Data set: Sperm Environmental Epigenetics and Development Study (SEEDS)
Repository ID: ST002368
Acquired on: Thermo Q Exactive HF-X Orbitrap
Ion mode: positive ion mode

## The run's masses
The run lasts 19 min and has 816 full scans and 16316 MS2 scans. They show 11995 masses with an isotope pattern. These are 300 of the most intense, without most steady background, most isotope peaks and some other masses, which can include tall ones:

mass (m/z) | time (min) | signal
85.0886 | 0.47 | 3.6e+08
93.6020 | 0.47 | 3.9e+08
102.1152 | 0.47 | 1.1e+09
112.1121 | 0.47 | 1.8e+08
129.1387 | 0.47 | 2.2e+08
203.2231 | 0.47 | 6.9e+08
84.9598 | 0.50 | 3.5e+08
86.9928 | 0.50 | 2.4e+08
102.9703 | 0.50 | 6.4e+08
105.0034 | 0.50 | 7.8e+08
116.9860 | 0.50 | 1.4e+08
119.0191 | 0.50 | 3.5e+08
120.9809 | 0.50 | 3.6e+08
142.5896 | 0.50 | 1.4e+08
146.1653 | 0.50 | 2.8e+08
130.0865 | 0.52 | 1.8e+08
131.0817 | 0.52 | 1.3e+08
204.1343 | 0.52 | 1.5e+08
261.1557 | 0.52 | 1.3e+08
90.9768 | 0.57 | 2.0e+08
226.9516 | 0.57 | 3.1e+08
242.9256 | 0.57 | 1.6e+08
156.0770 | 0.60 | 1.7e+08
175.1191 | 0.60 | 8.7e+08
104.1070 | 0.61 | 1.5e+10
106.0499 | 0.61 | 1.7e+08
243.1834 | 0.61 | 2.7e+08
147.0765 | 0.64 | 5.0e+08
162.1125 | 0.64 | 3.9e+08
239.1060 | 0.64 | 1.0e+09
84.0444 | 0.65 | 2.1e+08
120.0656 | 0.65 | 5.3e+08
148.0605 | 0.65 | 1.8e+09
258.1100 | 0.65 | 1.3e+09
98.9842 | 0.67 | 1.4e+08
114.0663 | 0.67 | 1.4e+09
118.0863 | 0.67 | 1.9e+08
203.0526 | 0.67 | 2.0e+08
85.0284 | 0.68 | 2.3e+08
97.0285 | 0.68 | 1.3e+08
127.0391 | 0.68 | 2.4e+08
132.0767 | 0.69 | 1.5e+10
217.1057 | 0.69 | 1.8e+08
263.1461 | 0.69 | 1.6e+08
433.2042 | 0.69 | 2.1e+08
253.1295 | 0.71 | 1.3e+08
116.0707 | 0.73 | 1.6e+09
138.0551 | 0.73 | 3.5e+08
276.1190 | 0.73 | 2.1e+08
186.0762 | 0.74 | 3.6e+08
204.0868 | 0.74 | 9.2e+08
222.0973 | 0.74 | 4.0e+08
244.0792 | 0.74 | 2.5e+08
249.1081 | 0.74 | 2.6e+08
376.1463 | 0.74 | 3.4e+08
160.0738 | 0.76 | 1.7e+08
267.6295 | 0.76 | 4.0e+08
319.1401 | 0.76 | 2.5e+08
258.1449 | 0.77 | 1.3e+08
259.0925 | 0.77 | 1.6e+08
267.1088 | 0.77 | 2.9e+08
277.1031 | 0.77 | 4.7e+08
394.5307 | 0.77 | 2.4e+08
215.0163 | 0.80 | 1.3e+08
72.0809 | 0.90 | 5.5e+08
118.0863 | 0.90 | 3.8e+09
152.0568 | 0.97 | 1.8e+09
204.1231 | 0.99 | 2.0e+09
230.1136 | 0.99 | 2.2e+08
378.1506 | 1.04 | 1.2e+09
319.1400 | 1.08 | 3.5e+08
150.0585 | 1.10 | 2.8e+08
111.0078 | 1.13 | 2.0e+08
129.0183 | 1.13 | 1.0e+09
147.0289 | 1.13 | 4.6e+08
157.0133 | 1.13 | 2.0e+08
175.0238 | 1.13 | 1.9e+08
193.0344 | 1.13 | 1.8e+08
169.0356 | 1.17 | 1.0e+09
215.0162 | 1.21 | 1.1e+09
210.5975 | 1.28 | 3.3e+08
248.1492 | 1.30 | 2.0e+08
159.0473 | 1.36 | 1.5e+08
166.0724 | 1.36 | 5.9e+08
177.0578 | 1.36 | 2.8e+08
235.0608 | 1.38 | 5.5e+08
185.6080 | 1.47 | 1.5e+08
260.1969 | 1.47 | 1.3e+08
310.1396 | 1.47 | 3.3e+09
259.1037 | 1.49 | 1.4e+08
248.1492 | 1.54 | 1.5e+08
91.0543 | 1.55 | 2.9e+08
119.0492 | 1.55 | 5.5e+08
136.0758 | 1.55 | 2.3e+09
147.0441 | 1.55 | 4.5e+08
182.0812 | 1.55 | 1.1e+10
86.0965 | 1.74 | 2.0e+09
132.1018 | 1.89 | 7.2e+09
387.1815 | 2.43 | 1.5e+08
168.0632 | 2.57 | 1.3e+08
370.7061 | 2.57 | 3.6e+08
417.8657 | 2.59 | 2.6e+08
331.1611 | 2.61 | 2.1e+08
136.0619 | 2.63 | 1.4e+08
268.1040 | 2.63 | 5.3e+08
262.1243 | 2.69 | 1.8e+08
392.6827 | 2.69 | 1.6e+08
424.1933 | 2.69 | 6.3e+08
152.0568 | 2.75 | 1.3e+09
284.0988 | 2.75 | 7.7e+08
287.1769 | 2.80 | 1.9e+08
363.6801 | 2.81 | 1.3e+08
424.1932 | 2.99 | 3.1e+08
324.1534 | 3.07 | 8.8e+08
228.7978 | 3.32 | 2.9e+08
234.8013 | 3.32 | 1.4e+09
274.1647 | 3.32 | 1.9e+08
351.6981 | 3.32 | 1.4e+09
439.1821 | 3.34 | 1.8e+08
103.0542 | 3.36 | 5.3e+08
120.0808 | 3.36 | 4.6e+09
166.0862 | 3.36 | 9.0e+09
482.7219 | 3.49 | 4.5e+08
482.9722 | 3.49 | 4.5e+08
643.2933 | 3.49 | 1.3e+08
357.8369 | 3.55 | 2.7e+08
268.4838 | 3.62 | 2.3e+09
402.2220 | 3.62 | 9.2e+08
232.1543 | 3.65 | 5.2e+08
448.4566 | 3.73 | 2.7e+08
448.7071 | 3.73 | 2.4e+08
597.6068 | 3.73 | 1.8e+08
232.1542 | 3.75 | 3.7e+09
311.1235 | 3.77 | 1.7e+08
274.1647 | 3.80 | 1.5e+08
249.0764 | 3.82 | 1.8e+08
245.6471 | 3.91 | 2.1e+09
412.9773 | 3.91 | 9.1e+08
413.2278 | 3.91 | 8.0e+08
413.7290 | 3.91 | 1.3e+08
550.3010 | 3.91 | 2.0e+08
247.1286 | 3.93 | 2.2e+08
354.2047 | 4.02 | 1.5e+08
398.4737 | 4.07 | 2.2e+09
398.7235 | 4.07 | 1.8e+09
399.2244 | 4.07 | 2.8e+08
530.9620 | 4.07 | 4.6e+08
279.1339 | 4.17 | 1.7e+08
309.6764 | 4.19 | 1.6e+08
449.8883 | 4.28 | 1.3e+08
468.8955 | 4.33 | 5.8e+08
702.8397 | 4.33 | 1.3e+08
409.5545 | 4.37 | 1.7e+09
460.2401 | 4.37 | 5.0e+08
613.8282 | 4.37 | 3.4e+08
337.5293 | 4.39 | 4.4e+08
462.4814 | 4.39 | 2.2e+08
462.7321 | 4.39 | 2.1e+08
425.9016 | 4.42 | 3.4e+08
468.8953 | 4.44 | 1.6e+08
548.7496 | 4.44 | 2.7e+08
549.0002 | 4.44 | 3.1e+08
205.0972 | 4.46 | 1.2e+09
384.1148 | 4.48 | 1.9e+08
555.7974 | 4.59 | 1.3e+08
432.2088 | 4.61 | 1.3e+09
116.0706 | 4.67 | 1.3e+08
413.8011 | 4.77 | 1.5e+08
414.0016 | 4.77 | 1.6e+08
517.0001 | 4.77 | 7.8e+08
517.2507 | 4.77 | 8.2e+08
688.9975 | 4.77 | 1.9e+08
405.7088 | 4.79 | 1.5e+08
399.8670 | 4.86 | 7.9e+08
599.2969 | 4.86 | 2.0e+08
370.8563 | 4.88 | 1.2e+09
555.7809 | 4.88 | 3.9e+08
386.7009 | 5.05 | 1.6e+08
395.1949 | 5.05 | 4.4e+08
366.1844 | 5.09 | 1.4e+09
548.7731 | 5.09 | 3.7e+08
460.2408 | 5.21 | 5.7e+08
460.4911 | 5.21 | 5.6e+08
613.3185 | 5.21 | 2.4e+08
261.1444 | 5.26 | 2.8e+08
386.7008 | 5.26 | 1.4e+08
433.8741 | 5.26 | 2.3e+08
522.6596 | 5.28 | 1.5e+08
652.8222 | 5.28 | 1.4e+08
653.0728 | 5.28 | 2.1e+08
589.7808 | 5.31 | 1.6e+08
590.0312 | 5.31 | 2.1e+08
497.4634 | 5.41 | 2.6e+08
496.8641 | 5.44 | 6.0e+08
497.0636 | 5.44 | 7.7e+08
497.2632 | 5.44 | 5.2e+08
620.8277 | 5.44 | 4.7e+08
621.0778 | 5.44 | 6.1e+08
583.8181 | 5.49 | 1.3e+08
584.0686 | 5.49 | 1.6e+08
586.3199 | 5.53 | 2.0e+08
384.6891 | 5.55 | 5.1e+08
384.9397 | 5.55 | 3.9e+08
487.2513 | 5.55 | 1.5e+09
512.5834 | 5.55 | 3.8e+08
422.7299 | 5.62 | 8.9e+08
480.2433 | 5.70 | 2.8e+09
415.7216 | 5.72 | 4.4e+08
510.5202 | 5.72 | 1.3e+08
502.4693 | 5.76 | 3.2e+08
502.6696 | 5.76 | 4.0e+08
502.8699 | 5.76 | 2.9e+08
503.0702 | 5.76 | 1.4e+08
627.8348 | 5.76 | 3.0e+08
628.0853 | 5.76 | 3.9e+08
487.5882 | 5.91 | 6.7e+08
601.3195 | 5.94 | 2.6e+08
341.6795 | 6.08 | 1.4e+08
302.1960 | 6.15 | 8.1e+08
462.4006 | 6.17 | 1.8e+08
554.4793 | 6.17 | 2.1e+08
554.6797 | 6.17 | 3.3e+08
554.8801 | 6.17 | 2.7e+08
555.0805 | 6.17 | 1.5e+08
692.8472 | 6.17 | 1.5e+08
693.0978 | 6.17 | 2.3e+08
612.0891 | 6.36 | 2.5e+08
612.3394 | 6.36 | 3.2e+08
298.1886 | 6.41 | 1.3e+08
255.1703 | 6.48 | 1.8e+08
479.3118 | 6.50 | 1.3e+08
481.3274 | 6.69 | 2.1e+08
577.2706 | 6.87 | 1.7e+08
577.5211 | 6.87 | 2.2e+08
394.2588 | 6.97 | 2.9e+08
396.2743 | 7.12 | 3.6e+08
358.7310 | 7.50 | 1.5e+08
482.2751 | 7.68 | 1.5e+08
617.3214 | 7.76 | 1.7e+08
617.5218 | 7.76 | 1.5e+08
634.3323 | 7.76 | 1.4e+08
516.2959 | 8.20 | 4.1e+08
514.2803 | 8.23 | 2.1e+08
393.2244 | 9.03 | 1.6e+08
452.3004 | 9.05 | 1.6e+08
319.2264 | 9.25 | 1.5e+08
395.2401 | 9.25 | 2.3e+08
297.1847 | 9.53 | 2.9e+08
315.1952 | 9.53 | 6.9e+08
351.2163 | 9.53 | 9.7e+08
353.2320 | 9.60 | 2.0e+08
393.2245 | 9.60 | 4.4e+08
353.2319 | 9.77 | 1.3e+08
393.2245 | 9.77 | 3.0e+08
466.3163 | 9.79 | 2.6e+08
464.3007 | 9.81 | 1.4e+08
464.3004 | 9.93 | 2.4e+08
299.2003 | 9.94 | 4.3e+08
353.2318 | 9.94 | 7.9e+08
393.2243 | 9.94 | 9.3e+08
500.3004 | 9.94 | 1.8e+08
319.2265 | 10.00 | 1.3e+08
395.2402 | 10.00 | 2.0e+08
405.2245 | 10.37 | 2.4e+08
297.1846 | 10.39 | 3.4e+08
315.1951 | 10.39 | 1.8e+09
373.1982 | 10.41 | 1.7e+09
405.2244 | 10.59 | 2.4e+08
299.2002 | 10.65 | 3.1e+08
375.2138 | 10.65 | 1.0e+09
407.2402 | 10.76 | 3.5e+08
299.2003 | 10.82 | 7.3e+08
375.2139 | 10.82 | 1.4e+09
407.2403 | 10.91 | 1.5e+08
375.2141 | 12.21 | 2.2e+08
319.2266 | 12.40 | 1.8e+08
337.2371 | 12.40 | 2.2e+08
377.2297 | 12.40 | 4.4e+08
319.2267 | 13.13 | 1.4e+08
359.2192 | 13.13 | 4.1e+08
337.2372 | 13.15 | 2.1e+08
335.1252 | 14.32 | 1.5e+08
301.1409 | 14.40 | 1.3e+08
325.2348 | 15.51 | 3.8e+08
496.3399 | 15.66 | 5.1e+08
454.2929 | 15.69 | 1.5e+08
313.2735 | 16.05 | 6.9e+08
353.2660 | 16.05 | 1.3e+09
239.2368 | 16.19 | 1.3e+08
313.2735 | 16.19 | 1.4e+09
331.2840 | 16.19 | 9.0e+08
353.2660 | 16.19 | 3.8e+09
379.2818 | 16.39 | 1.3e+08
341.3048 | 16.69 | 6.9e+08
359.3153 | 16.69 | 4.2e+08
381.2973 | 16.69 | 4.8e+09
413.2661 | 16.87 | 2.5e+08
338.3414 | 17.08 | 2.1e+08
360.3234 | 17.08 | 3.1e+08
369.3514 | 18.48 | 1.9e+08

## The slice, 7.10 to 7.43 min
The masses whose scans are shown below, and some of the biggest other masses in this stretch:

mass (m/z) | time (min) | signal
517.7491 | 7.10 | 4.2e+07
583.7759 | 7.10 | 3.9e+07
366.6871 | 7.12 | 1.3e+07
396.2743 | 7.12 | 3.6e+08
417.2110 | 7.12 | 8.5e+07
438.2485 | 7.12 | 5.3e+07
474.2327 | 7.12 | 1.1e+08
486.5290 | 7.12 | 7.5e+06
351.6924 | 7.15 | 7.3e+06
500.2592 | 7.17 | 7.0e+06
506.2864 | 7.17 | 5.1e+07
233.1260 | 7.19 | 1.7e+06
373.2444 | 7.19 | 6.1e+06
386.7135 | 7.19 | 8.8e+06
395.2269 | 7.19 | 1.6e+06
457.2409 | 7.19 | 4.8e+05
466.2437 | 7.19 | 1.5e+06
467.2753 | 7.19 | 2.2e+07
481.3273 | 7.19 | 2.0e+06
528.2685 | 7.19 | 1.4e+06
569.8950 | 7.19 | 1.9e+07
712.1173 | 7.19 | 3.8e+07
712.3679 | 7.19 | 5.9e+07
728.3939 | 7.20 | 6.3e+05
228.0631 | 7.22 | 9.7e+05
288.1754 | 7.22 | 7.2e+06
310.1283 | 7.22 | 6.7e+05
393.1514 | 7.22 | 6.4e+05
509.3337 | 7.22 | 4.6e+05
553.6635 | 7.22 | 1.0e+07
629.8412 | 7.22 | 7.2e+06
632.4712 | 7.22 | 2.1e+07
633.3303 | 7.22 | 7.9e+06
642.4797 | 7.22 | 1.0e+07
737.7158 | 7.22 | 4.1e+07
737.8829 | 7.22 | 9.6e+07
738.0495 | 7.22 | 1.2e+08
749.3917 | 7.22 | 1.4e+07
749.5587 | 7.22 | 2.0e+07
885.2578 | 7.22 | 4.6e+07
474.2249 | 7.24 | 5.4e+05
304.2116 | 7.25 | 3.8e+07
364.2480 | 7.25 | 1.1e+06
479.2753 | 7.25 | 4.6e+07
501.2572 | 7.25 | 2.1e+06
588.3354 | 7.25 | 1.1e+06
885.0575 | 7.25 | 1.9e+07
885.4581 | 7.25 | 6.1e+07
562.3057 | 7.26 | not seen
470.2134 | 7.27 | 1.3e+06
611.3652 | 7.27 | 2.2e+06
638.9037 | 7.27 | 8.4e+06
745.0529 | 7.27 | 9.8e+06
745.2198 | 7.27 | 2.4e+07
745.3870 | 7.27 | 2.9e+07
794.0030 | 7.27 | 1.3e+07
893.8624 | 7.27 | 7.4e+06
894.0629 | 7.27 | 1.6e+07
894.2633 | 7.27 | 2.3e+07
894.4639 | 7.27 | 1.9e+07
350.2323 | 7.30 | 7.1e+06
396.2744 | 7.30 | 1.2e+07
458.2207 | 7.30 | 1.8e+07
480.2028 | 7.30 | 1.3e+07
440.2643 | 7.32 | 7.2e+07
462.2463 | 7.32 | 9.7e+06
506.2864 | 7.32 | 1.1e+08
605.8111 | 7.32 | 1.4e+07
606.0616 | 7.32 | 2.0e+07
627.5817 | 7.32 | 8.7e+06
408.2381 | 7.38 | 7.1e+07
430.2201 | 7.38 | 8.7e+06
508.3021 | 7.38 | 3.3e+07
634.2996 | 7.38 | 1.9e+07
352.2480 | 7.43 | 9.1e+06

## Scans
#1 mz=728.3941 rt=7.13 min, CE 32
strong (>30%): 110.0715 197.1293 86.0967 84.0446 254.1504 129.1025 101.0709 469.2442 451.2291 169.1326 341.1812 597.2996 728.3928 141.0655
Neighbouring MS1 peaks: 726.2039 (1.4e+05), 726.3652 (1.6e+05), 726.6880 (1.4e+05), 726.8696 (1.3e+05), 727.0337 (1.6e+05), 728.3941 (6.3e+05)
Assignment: Small ions: 141.0655 C6H9N2O2+, 129.1025 C6H13N2O+, 110.0715 C5H8N3+, 101.0709 C4H9N2O+, 86.0967 C5H12N+, 84.0446 C4H6NO+. Commonly read as 110.0715 (histidine immonium), 86.0967 (leucine or isoleucine immonium), 84.0446 (glutamate or glutamine fragment), though other structures fit. No confident formula. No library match.

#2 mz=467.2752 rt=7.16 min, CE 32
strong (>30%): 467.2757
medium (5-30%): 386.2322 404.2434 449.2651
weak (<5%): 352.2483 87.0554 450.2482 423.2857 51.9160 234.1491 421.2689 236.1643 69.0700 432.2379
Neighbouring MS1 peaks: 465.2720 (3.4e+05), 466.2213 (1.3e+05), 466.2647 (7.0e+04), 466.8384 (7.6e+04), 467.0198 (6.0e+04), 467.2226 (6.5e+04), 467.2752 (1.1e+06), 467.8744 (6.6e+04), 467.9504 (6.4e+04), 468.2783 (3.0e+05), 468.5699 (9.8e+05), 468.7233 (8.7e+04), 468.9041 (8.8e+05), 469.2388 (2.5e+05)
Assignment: Best ion formula, uncertain: C24H39N2O7+. Confidence 0.81.
Annotated peaks: m/z 69.0700 C5H9+; m/z 87.0554 C3H7N2O+; m/z 234.1491 C14H20NO2+; m/z 236.1643 C14H22NO2+; m/z 352.2483 C20H34NO4+ (loss of C4H5NO3); m/z 386.2322 C23H32NO4+; m/z 404.2434 C23H34NO5+ (loss of CH5NO2); m/z 421.2689 C23H37N2O5+ (loss of CH2O2); m/z 423.2857 C23H39N2O5+ (loss of CO2); m/z 432.2379 C24H34NO6+ (loss of H2O + NH3); m/z 449.2651 C24H37N2O6+ (loss of H2O); m/z 450.2482 C24H36NO7+ (loss of NH3); m/z 467.2757 C24H39N2O7+ (precursor)

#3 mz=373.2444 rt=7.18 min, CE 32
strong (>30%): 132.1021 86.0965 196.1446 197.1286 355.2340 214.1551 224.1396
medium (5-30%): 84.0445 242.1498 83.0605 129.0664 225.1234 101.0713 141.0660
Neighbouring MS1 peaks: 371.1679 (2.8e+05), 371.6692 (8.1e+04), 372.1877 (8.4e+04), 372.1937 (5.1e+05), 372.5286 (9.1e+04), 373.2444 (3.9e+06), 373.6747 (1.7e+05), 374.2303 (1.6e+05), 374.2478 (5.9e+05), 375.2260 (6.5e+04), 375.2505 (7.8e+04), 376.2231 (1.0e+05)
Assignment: Composition C17H33N4O5+; not identified further. Confidence 1.00.
Annotated peaks: m/z 83.0605 C4H7N2+; m/z 84.0445 C4H6NO+; m/z 86.0965 C5H12N+; m/z 101.0713 C4H9N2O+; m/z 129.0664 C5H9N2O2+; m/z 132.1021 C6H14NO2+; m/z 141.0660 C6H9N2O2+; m/z 196.1446 C10H18N3O+ (loss of C7H15NO4); m/z 197.1286 C10H17N2O2+ (loss of C7H16N2O3); m/z 214.1551 C10H20N3O2+ (loss of C7H13NO3); m/z 224.1396 C11H18N3O2+ (loss of C6H15NO3); m/z 225.1234 C11H17N2O3+ (loss of C6H16N2O2); m/z 242.1498 C11H20N3O3+ (loss of C6H13NO2); m/z 355.2340 C17H31N4O4+ (loss of H2O)

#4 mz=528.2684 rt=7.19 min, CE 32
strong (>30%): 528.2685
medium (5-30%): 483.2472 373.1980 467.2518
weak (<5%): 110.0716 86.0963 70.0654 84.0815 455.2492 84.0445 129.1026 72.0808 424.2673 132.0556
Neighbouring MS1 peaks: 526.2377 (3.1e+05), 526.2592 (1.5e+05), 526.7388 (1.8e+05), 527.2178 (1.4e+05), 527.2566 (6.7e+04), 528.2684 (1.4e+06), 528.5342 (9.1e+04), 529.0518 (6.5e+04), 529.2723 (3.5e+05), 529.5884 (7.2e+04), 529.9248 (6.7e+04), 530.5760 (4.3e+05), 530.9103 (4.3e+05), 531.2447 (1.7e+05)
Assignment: Best ion formula, uncertain: C26H39N3NaO7+. Confidence 0.51.
Annotated peaks: m/z 70.0654 C4H8N+; m/z 84.0445 C4H6NO+; m/z 84.0815 C5H10N+; m/z 86.0963 C5H12N+; m/z 110.0716 C5H8N3+; m/z 467.2518 C25H36N2NaO5+ (loss of CH3NO2); m/z 483.2472 C25H36N2NaO6+ (loss of CH3NO); m/z 528.2685 C26H39N3NaO7+ (precursor)

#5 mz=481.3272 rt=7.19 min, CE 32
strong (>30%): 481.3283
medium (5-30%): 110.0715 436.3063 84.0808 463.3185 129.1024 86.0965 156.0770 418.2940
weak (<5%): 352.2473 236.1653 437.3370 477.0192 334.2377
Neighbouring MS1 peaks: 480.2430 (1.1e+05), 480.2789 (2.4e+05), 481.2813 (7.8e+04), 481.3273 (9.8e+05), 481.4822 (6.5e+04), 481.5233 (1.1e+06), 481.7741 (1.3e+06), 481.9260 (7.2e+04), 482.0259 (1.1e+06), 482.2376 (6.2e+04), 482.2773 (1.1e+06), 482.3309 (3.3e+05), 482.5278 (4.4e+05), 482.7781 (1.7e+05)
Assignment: Best ion formula, uncertain: C26H45N2O6+. Confidence 0.82. The spectrum may be mixed.
Annotated peaks: m/z 84.0808 C5H10N+; m/z 86.0965 C5H12N+; m/z 129.1024 C6H13N2O+; m/z 236.1653 C14H22NO2+; m/z 334.2377 C20H32NO3+ (loss of C6H13NO3); m/z 352.2473 C20H34NO4+ (loss of C6H11NO2); m/z 418.2940 C25H40NO4+ (loss of CH5NO2); m/z 436.3063 C25H42NO5+ (loss of CH3NO); m/z 437.3370 C25H45N2O4+ (loss of CO2); m/z 463.3185 C26H43N2O5+ (loss of H2O); m/z 481.3283 C26H45N2O6+ (precursor)

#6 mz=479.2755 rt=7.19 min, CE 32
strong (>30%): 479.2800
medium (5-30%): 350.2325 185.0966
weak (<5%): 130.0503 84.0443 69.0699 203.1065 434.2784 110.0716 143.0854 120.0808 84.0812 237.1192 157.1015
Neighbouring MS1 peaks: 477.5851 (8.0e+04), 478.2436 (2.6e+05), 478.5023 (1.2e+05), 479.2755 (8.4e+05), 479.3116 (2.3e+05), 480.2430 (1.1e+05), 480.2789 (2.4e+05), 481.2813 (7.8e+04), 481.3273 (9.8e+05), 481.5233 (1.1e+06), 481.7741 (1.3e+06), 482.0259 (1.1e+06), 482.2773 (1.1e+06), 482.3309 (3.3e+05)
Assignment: Losses from the precursor: C5H7NO3 to 350.2325. Small ions: 157.1015 C12H13+, 143.0854 C11H11+, 130.0503 C5H8NO3+, 120.0808 C8H10N+, 110.0716 C5H8N3+, 84.0812 C5H10N+, 84.0443 C4H6NO+, 69.0699 C5H9+. Commonly read as 120.0808 (phenylalanine immonium), 110.0716 (histidine immonium), 84.0812 (lysine or pipecolate immonium), though other structures fit. No confident formula. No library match.

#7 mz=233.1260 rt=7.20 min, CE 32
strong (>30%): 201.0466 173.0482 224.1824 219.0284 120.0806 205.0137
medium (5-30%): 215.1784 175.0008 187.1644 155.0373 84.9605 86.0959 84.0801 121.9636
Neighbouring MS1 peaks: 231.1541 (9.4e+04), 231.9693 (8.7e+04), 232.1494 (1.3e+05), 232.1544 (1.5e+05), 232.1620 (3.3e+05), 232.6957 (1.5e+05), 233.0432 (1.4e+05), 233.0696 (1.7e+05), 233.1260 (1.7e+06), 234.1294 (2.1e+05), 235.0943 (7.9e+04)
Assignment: Small ions: 120.0806 C8H10N+, 86.0959 C5H12N+. Commonly read as 120.0806 (phenylalanine immonium), 86.0959 (leucine or isoleucine immonium), though other structures fit. No confident formula. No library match.

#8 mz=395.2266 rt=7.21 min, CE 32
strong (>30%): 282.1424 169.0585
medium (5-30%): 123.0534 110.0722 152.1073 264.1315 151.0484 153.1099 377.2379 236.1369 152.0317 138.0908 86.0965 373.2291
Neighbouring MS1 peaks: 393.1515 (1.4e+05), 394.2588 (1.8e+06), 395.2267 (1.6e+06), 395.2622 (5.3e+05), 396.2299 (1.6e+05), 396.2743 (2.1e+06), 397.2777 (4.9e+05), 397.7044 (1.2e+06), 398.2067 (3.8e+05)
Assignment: C17H32N4NaO5+; most likely C17H32N4O5 as [M+Na]+. No structure assigned. Confidence 0.94.
Annotated peaks: m/z 86.0965 C5H12N+; m/z 110.0722 C5H8N3+; m/z 123.0534 C4H8N2NaO+; m/z 138.0908 C8H12NO+; m/z 151.0484 C5H8N2NaO2+; m/z 152.0317 C5H7NNaO3+; m/z 152.1073 C9H14NO+; m/z 169.0585 C5H10N2NaO3+; m/z 236.1369 C10H19N3NaO2+ (loss of C7H13NO3); m/z 264.1315 C11H19N3NaO3+ (loss of C6H13NO2); m/z 282.1424 C11H21N3NaO4+ (loss of C6H11NO)

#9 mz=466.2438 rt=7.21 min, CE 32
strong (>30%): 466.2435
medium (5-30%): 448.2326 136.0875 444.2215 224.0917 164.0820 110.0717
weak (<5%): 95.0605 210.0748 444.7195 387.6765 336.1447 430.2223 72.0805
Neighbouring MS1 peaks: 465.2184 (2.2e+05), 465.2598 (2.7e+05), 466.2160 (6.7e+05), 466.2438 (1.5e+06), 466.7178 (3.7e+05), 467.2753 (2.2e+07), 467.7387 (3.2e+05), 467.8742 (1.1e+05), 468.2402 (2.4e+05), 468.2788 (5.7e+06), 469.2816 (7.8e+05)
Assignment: Losses from the precursor: H2O to 448.2326, 2 H2O to 430.2223. Small ions: 110.0717 C5H8N3+, 95.0605 C5H7N2+, 72.0805 C4H10N+. Commonly read as 110.0717 (histidine immonium), though other structures fit. No confident formula. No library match.

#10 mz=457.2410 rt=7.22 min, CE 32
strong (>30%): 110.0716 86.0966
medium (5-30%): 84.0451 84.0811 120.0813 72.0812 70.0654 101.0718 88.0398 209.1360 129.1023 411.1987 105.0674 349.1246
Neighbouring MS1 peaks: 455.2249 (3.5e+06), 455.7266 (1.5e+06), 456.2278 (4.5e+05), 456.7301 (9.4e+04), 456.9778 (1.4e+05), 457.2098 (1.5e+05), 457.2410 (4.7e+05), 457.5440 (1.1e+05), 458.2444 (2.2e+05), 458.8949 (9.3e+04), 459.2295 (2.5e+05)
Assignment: Small ions: 129.1023 C6H13N2O+, 120.0813 C8H10N+, 110.0716 C5H8N3+, 88.0398 C3H6NO2+, 86.0966 C5H12N+, 84.0811 C5H10N+, 84.0451 C4H6NO+, 72.0812 C4H10N+, 70.0654 C4H8N+. Commonly read as 120.0813 (phenylalanine immonium), 110.0716 (histidine immonium), 86.0966 (leucine or isoleucine immonium), though other structures fit. Formula candidates: C19H33N6O7+ 0.25. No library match. The spectrum may be mixed.

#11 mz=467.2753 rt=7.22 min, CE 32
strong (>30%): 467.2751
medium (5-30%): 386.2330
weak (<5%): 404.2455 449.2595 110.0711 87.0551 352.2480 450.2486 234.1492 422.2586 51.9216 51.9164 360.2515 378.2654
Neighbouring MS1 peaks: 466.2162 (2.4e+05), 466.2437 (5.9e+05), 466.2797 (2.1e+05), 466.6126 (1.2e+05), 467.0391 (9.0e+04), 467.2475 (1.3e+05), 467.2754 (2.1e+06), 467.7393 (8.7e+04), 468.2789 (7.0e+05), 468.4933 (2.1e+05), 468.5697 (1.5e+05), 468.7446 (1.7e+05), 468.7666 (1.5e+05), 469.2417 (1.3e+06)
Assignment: Best ion formula, uncertain: C24H39N2O7+. Confidence 0.81.
Annotated peaks: m/z 87.0551 C3H7N2O+; m/z 234.1492 C14H20NO2+; m/z 352.2480 C20H34NO4+ (loss of C4H5NO3); m/z 378.2654 C22H36NO4+ (loss of C2H3NO3); m/z 386.2330 C23H32NO4+; m/z 450.2486 C24H36NO7+ (loss of NH3); m/z 467.2751 C24H39N2O7+ (precursor)

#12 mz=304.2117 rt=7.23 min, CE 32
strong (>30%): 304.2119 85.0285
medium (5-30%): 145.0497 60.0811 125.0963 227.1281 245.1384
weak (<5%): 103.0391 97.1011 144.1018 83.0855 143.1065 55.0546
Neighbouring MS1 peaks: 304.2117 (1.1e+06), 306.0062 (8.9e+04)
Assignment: Level 3: CAR 8:0;O | C15H29NO5 | [M+H]+.
Annotated peaks: m/z 60.0811 C3H10N+; m/z 85.0285 C4H5O2+; m/z 97.1011 C7H13+; m/z 103.0391 C4H7O3+; m/z 125.0963 C8H13O+ (loss of C7H17NO4); m/z 144.1018 C7H14NO2+ (loss of C8H16O3); m/z 145.0497 C6H9O4+ (loss of C9H21NO); m/z 227.1281 C12H19O4+; m/z 245.1384 C12H21O5+ (loss of C3H9N); m/z 304.2119 C15H30NO5+ (precursor)

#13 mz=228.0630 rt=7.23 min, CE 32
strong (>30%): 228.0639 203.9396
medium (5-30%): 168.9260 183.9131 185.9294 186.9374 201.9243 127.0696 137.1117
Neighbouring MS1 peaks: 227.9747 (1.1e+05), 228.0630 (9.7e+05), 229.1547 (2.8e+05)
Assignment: Reads as inorganic or metal-containing ion. Confidence 0.80.

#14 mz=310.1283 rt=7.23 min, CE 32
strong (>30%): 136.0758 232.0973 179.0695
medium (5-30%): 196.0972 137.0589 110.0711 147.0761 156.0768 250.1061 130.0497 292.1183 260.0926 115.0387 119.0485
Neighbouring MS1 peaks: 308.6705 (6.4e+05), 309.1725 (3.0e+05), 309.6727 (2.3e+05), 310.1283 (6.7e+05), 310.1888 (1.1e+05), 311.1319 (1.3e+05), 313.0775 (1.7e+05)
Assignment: C15H20NO6+; most likely C15H19NO6 as [M+H]+. No structure assigned. Confidence 0.98. Likely class: Carboxylic acids and derivatives.
Ranked candidates for C15H19NO6 [M+H]+: COC(=O)C(Cc1ccc(O)cc1)NC(=O)CCCC(=O)O (in silico) (0.12); not listed (0.88)
Annotated peaks: m/z 115.0387 C5H7O3+ (loss of C10H13NO3); m/z 119.0485 C8H7O+ (loss of C7H13NO5); m/z 130.0497 C5H8NO3+ (loss of C10H12O3); m/z 136.0758 C8H10NO+ (loss of C7H10O5); m/z 137.0589 C8H9O2+ (loss of C7H11NO4); m/z 179.0695 C10H11O3+ (loss of C5H9NO3); m/z 196.0972 C10H14NO3+ (loss of C5H6O3); m/z 232.0973 C13H14NO3+ (loss of C2H6O3); m/z 260.0926 C14H14NO4+; m/z 292.1183 C15H18NO5+ (loss of H2O)

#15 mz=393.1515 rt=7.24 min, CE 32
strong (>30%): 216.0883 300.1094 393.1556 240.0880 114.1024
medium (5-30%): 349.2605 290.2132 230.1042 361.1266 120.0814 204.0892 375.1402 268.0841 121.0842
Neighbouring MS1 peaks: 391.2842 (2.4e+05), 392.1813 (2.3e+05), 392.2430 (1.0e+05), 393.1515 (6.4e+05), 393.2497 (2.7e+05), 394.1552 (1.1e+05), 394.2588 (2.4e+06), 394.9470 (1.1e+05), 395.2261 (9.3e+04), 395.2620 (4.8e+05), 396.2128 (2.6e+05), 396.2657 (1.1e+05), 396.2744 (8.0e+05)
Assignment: Tentatively COC(=O)NC(C(=O)OC)C(O)Cc1c(C)nc2n(C)c3nc[nH]c3c(=O)n12 (C16H20N6O6, [M+H]+). Confidence 0.63.
Ranked candidates for C16H20N6O6 [M+H]+: COC(=O)NC(C(=O)OC)C(O)Cc1c(C)nc2n(C)c3nc[nH]c3c(=O)n12 (0.63); COC(=O)NC(CC(O)c1c(C)nc2n(C)c3nc[nH]c3c(=O)n12)C(=O)OC (in silico) (0.03); not listed (0.34)
Annotated peaks: m/z 114.1024 C5H12N3+; m/z 120.0814 C8H10N+; m/z 216.0883 C10H10N5O+ (loss of C6H11NO5); m/z 230.1042 C11H12N5O+ (loss of C5H9NO5); m/z 240.0880 C12H10N5O+ (loss of C4H11NO5); m/z 300.1094 C14H14N5O3+ (loss of C2H7NO3); m/z 361.1266 C15H17N6O5+ (loss of CH4O); m/z 375.1402 C16H19N6O5+ (loss of H2O); m/z 393.1556 C16H21N6O6+ (precursor)

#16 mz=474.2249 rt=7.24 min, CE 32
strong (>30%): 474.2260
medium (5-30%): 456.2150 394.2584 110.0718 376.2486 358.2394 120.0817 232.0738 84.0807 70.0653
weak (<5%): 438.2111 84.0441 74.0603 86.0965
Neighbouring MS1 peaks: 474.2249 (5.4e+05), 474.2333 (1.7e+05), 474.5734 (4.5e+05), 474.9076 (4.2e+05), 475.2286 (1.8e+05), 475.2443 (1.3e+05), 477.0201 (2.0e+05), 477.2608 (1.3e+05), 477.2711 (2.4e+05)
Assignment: Composition C24H37KNO6+; not identified further. This ion alone may not settle the call. Confidence 0.95.
Annotated peaks: m/z 70.0653 C4H8N+; m/z 74.0603 C3H8NO+; m/z 84.0441 C4H6NO+; m/z 84.0807 C5H10N+; m/z 86.0965 C5H12N+; m/z 120.0817 C8H10N+; m/z 232.0738 C11H15KNO2+; m/z 376.2486 C22H34NO4+ (loss of C2H3KO2); m/z 394.2584 C22H36NO5+ (loss of C2HKO); m/z 456.2150 C24H35KNO5+ (loss of H2O); m/z 474.2260 C24H37KNO6+ (precursor)

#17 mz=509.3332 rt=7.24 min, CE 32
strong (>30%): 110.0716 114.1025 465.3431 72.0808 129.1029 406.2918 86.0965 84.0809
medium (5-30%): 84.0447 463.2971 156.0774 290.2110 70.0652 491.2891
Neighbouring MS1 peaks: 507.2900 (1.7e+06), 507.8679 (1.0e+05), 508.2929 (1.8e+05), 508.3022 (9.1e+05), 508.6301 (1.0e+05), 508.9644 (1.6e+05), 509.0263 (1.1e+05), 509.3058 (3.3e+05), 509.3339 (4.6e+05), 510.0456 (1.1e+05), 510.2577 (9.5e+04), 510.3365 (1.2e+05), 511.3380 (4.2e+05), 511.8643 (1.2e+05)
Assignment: Losses from the precursor: CO2 to 465.3431. Small ions: 129.1029 C6H13N2O+, 114.1025 C5H12N3+, 110.0716 C5H8N3+, 86.0965 C5H12N+, 84.0809 C5H10N+, 84.0447 C4H6NO+, 72.0808 C4H10N+, 70.0652 C4H8N+. Commonly read as 110.0716 (histidine immonium), 86.0965 (leucine or isoleucine immonium), 84.0809 (lysine or pipecolate immonium), though other structures fit. Formula candidates: C26H45N4O6+ 0.21. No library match. The spectrum may be mixed.

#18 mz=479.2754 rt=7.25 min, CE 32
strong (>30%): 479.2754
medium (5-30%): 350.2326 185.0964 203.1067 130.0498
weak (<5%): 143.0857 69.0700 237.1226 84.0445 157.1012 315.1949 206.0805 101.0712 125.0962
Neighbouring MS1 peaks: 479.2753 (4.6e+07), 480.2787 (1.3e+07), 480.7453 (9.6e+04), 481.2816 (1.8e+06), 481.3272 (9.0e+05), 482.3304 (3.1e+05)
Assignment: Best ion formula, uncertain: C25H39N2O7+. Confidence 0.81.
Annotated peaks: m/z 69.0700 C5H9+; m/z 84.0445 C4H6NO+; m/z 101.0712 C4H9N2O+; m/z 125.0962 C8H13O+; m/z 130.0498 C5H8NO3+; m/z 143.0857 C11H11+; m/z 157.1012 C12H13+; m/z 185.0964 C13H13O+; m/z 203.1067 C13H15O2+; m/z 206.0805 C11H12NO3+; m/z 315.1949 C20H27O3+ (loss of C5H12N2O4); m/z 350.2326 C20H32NO4+ (loss of C5H7NO3); m/z 479.2754 C25H39N2O7+ (precursor)

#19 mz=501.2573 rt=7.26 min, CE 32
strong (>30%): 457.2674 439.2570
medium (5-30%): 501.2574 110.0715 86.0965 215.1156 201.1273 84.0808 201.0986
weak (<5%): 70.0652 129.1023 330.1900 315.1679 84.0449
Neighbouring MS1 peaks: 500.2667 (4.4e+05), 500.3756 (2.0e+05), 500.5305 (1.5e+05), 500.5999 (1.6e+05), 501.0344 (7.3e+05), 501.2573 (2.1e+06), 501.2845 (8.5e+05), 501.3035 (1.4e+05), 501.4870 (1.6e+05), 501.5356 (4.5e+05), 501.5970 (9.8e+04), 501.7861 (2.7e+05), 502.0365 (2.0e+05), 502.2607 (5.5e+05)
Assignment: Best ion formula, uncertain: C25H38N2NaO7+. This ion alone may not settle the call. Confidence 0.79. The spectrum may be mixed.
Annotated peaks: m/z 70.0652 C4H8N+; m/z 84.0449 C4H6NO+; m/z 84.0808 C5H10N+; m/z 86.0965 C5H12N+; m/z 129.1023 C6H13N2O+; m/z 201.1273 C14H17O+; m/z 215.1156 C11H16N2NaO+; m/z 315.1679 C16H24N2NaO3+ (loss of C9H14O4); m/z 330.1900 C14H29NNaO6+ (loss of C11H9NO); m/z 439.2570 C24H36N2NaO4+ (loss of CH2O3); m/z 457.2674 C24H38N2NaO5+ (loss of CO2); m/z 501.2574 C25H38N2NaO7+ (precursor)

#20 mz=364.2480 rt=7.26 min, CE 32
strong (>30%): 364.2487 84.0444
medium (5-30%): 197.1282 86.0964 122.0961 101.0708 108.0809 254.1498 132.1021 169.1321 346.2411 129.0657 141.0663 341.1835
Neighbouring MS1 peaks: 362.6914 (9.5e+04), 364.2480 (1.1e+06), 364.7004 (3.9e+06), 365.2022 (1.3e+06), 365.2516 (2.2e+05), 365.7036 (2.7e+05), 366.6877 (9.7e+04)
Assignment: Best ion formula, uncertain: C21H34NO4+. Confidence 0.51. The spectrum may be mixed.
Annotated peaks: m/z 84.0444 C4H6NO+; m/z 86.0964 C5H12N+; m/z 108.0809 C7H10N+; m/z 122.0961 C8H12N+; m/z 132.1021 C6H14NO2+; m/z 364.2487 C21H34NO4+ (precursor)

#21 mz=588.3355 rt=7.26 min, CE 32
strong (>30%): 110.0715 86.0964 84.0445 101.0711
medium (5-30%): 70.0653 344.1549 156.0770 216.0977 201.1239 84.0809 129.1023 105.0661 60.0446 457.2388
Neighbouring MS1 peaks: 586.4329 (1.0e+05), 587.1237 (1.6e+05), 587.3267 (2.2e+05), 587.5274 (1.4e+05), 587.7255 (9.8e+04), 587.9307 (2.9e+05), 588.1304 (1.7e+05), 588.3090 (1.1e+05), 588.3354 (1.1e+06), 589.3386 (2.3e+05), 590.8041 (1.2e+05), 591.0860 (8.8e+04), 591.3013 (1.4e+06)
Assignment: C25H46N7O9+; most likely C25H45N7O9 as [M+H]+. No structure assigned. Confidence 0.92. Likely class: Carboxylic acids and derivatives. This scan alone may not settle the call.
Annotated peaks: m/z 60.0446 C2H6NO+; m/z 70.0653 C4H8N+; m/z 84.0445 C4H6NO+; m/z 84.0809 C5H10N+; m/z 86.0964 C5H12N+; m/z 101.0711 C4H9N2O+; m/z 105.0661 C3H9N2O2+; m/z 110.0715 C5H8N3+; m/z 129.1023 C6H13N2O+; m/z 156.0770 C6H10N3O2+; m/z 201.1239 C9H17N2O3+; m/z 216.0977 C8H14N3O4+

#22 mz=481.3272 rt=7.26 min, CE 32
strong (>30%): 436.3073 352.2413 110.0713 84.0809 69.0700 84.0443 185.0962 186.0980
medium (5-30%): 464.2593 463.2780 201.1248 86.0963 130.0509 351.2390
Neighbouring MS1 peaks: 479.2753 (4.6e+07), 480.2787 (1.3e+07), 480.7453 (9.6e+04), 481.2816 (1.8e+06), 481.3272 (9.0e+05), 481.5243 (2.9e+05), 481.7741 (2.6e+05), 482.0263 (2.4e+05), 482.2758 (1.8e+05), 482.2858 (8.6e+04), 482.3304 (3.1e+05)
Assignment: Best ion formula, uncertain: C26H45N2O6+. This scan alone may not settle the call. Confidence 0.82. The spectrum may be mixed.
Annotated peaks: m/z 69.0700 C5H9+; m/z 84.0443 C4H6NO+; m/z 84.0809 C5H10N+; m/z 86.0963 C5H12N+; m/z 130.0509 C5H8NO3+; m/z 185.0962 C13H13O+; m/z 352.2413 C24H32O2+•; m/z 436.3073 C25H42NO5+ (loss of CH3NO)

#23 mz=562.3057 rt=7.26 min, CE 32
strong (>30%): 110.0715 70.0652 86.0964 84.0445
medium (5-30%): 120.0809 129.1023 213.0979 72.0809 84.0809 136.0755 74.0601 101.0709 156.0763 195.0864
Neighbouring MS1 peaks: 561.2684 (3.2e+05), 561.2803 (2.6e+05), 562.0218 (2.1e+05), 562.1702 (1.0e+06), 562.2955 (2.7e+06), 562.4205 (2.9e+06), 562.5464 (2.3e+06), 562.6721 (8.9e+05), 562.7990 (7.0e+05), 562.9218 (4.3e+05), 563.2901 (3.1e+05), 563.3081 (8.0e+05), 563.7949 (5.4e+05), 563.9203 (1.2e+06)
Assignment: Small ions: 156.0763 C6H10N3O2+, 136.0755 C8H10NO+, 129.1023 C6H13N2O+, 120.0809 C8H10N+, 110.0715 C5H8N3+, 101.0709 C4H9N2O+, 86.0964 C5H12N+, 84.0809 C5H10N+, 84.0445 C4H6NO+, 74.0601 C3H8NO+, 72.0809 C4H10N+, 70.0652 C4H8N+. Commonly read as 136.0755 (tyrosine immonium), 120.0809 (phenylalanine immonium), 110.0715 (histidine immonium), though other structures fit. Formula candidates: C28H44N5O5S+ 0.11. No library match.

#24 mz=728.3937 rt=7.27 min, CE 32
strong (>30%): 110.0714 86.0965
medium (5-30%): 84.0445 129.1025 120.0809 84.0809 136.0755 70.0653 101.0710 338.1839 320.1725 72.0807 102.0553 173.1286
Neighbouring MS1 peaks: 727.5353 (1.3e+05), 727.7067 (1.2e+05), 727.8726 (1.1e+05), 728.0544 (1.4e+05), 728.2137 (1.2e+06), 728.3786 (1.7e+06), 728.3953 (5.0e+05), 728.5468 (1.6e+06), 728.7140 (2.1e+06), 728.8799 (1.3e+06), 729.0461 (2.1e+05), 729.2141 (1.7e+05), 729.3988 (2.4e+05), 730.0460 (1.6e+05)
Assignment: Small ions: 173.1286 C8H17N2O2+, 136.0755 C8H10NO+, 129.1025 C6H13N2O+, 120.0809 C8H10N+, 110.0714 C5H8N3+, 102.0553 C4H8NO2+, 101.0710 C4H9N2O+, 86.0965 C5H12N+, 84.0809 C5H10N+, 84.0445 C4H6NO+, 72.0807 C4H10N+, 70.0653 C4H8N+. Commonly read as 136.0755 (tyrosine immonium), 120.0809 (phenylalanine immonium), 110.0714 (histidine immonium), though other structures fit. Formula candidates: C31H54N9O11+ 0.09. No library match. The spectrum may be mixed.

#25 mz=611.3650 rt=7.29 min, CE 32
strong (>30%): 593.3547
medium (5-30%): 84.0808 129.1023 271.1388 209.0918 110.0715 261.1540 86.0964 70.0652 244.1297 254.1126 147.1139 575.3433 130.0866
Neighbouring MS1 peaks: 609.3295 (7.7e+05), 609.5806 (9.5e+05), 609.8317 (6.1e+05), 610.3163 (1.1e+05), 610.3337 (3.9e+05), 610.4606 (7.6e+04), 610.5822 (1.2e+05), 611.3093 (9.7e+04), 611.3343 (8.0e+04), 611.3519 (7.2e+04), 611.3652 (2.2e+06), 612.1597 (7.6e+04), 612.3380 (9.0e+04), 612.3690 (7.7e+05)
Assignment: Losses from the precursor: H2O to 593.3547. Small ions: 130.0866 C6H12NO2+, 129.1023 C6H13N2O+, 110.0715 C5H8N3+, 86.0964 C5H12N+, 84.0808 C5H10N+, 70.0652 C4H8N+. Commonly read as 84.0808 (lysine or pipecolate immonium), though other structures fit. No confident formula. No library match.

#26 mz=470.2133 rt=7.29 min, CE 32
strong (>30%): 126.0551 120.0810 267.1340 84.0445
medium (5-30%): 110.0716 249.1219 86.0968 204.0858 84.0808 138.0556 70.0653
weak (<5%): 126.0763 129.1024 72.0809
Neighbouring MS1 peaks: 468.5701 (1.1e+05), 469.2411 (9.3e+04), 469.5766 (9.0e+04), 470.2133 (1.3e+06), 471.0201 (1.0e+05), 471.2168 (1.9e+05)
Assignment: C21H32N3O9+; most likely C21H31N3O9 as [M+H]+. No structure assigned. Confidence 0.99.
Ranked candidates for C21H31N3O9 [M+H]+: CC(=O)NC1C(OC(C)C(NC(=O)C(N)Cc2ccccc2)C(=O)O)OC(CO)C(O)C1O (in silico) (0.11); CC(=O)NC1C(OC(C)C(N)C(=O)NC(Cc2ccccc2)C(=O)O)OC(CO)C(O)C1O (in silico) (0.03); not listed (0.86)
Annotated peaks: m/z 70.0653 C4H8N+; m/z 84.0445 C4H6NO+; m/z 84.0808 C5H10N+; m/z 86.0968 C5H12N+; m/z 110.0716 C5H8N3+; m/z 120.0810 C8H10N+; m/z 126.0551 C6H8NO2+; m/z 129.1024 C6H13N2O+; m/z 138.0556 C7H8NO2+; m/z 267.1340 C13H19N2O4+

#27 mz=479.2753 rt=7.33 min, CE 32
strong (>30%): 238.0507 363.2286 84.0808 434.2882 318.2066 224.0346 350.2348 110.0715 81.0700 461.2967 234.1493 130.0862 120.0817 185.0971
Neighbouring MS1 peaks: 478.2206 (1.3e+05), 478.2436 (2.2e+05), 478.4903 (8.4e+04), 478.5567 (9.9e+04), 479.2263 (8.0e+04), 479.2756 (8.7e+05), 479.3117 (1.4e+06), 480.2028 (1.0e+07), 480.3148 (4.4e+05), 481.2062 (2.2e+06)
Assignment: Best ion formula, uncertain: C25H39N2O7+. This scan alone may not settle the call. Confidence 0.79. The spectrum may be mixed.
Annotated peaks: m/z 81.0700 C6H9+; m/z 84.0808 C5H10N+; m/z 120.0817 C8H10N+; m/z 130.0862 C6H12NO2+; m/z 185.0971 C13H13O+; m/z 234.1493 C14H20NO2+; m/z 238.0507 C14H8NO3+; m/z 318.2066 C19H28NO3+ (loss of C6H11NO4); m/z 350.2348 C23H30N2O+•; m/z 363.2286 C20H31N2O4+ (loss of C5H8O3)

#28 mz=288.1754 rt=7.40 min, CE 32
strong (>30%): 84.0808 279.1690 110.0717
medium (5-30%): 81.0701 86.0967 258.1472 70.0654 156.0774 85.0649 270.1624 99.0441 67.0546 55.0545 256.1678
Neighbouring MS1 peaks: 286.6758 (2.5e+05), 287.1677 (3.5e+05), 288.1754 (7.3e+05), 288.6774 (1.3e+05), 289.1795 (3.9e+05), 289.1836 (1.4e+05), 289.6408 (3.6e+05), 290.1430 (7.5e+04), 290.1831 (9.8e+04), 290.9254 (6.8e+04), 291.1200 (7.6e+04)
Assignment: Small ions: 110.0717 C5H8N3+, 99.0441 C5H7O2+, 86.0967 C5H12N+, 85.0649 C5H9O+, 84.0808 C5H10N+, 81.0701 C6H9+, 70.0654 C4H8N+, 67.0546 C5H7+, 55.0545 C4H7+. Commonly read as 110.0717 (histidine immonium), 86.0967 (leucine or isoleucine immonium), 84.0808 (lysine or pipecolate immonium), though other structures fit. No confident formula. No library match.

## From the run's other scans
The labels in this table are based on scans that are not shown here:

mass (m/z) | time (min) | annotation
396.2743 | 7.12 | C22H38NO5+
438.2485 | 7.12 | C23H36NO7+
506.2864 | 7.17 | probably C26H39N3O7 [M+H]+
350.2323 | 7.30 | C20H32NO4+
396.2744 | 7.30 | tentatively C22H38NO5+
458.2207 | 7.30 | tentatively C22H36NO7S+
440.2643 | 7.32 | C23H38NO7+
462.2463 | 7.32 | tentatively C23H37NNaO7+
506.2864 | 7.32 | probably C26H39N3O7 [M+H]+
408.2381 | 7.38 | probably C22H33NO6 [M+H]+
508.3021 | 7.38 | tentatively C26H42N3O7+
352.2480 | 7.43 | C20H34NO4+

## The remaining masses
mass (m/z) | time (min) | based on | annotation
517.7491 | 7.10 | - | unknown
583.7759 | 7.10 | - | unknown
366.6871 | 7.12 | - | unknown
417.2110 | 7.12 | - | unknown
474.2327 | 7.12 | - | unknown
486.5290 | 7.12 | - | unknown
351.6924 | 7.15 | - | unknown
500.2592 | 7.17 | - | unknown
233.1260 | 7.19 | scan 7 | unknown
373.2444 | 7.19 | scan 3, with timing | probably [M+H]+ of the molecule that gives 395.2269 (C17H32N4O5)
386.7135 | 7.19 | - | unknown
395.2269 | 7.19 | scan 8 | probably C17H32N4O5 [M+Na]+
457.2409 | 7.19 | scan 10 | unknown
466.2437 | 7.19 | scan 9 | unknown
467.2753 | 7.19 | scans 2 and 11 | tentatively C24H39N2O7+
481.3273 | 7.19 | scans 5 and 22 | tentatively C26H45N2O6+ (the spectrum may be mixed)
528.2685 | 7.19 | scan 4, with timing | probably [M+Na]+ of the molecule that gives 506.2864 (C26H39N3O7)
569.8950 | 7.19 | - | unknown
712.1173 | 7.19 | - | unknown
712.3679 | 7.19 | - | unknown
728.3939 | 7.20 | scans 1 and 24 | unknown
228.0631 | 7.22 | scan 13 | probably an inorganic or metal-containing ion
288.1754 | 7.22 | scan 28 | unknown
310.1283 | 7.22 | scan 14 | probably C15H19NO6 [M+H]+
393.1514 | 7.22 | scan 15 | tentatively COC(=O)NC(C(=O)OC)C(O)Cc1c(C)nc2n(C)c3nc[nH]c3c(=O)n12, C16H20N6O6 [M+H]+
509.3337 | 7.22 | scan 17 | unknown
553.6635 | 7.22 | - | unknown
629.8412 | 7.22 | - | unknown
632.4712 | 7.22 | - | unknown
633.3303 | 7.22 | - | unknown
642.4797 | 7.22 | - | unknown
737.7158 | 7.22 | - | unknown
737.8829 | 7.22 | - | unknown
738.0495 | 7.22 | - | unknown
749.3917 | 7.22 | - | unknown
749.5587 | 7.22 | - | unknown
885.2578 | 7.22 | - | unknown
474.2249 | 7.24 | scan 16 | probably C24H37KNO6+
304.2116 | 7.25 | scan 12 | CAR 8:0;O, C15H29NO5 [M+H]+
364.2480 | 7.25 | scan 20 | tentatively C21H34NO4+ (the spectrum may be mixed)
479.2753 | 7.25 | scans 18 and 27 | tentatively C25H39N2O7+
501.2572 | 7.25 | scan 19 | tentatively C25H38N2NaO7+ (the spectrum may be mixed)
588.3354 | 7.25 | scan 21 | probably C25H45N7O9 [M+H]+
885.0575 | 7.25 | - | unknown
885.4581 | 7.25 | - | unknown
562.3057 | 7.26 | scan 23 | unknown
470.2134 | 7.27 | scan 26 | probably C21H31N3O9 [M+H]+
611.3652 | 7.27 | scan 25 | unknown
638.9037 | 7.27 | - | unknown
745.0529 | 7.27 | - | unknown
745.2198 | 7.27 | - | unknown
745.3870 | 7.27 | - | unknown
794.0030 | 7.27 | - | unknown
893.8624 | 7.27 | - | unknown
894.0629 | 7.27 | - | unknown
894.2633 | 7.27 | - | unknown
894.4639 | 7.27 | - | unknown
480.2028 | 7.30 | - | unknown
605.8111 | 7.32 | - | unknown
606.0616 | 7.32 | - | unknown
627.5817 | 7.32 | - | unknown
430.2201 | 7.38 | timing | probably [M+Na]+ of the molecule that gives 408.2381 (C22H33NO6)
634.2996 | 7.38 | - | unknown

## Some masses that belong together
- At 7.17 min, 2 masses probably come from one molecule, C26H39N3O7: 506.2864 [M+H]+ and 528.2685 [M+Na]+.
- At 7.19 min, 2 masses probably come from one molecule, C17H32N4O5: 395.2269 [M+Na]+ and 373.2444 [M+H]+.
- At 7.38 min, 2 masses probably come from one molecule, C22H33NO6: 408.2381 [M+H]+ and 430.2201 [M+Na]+.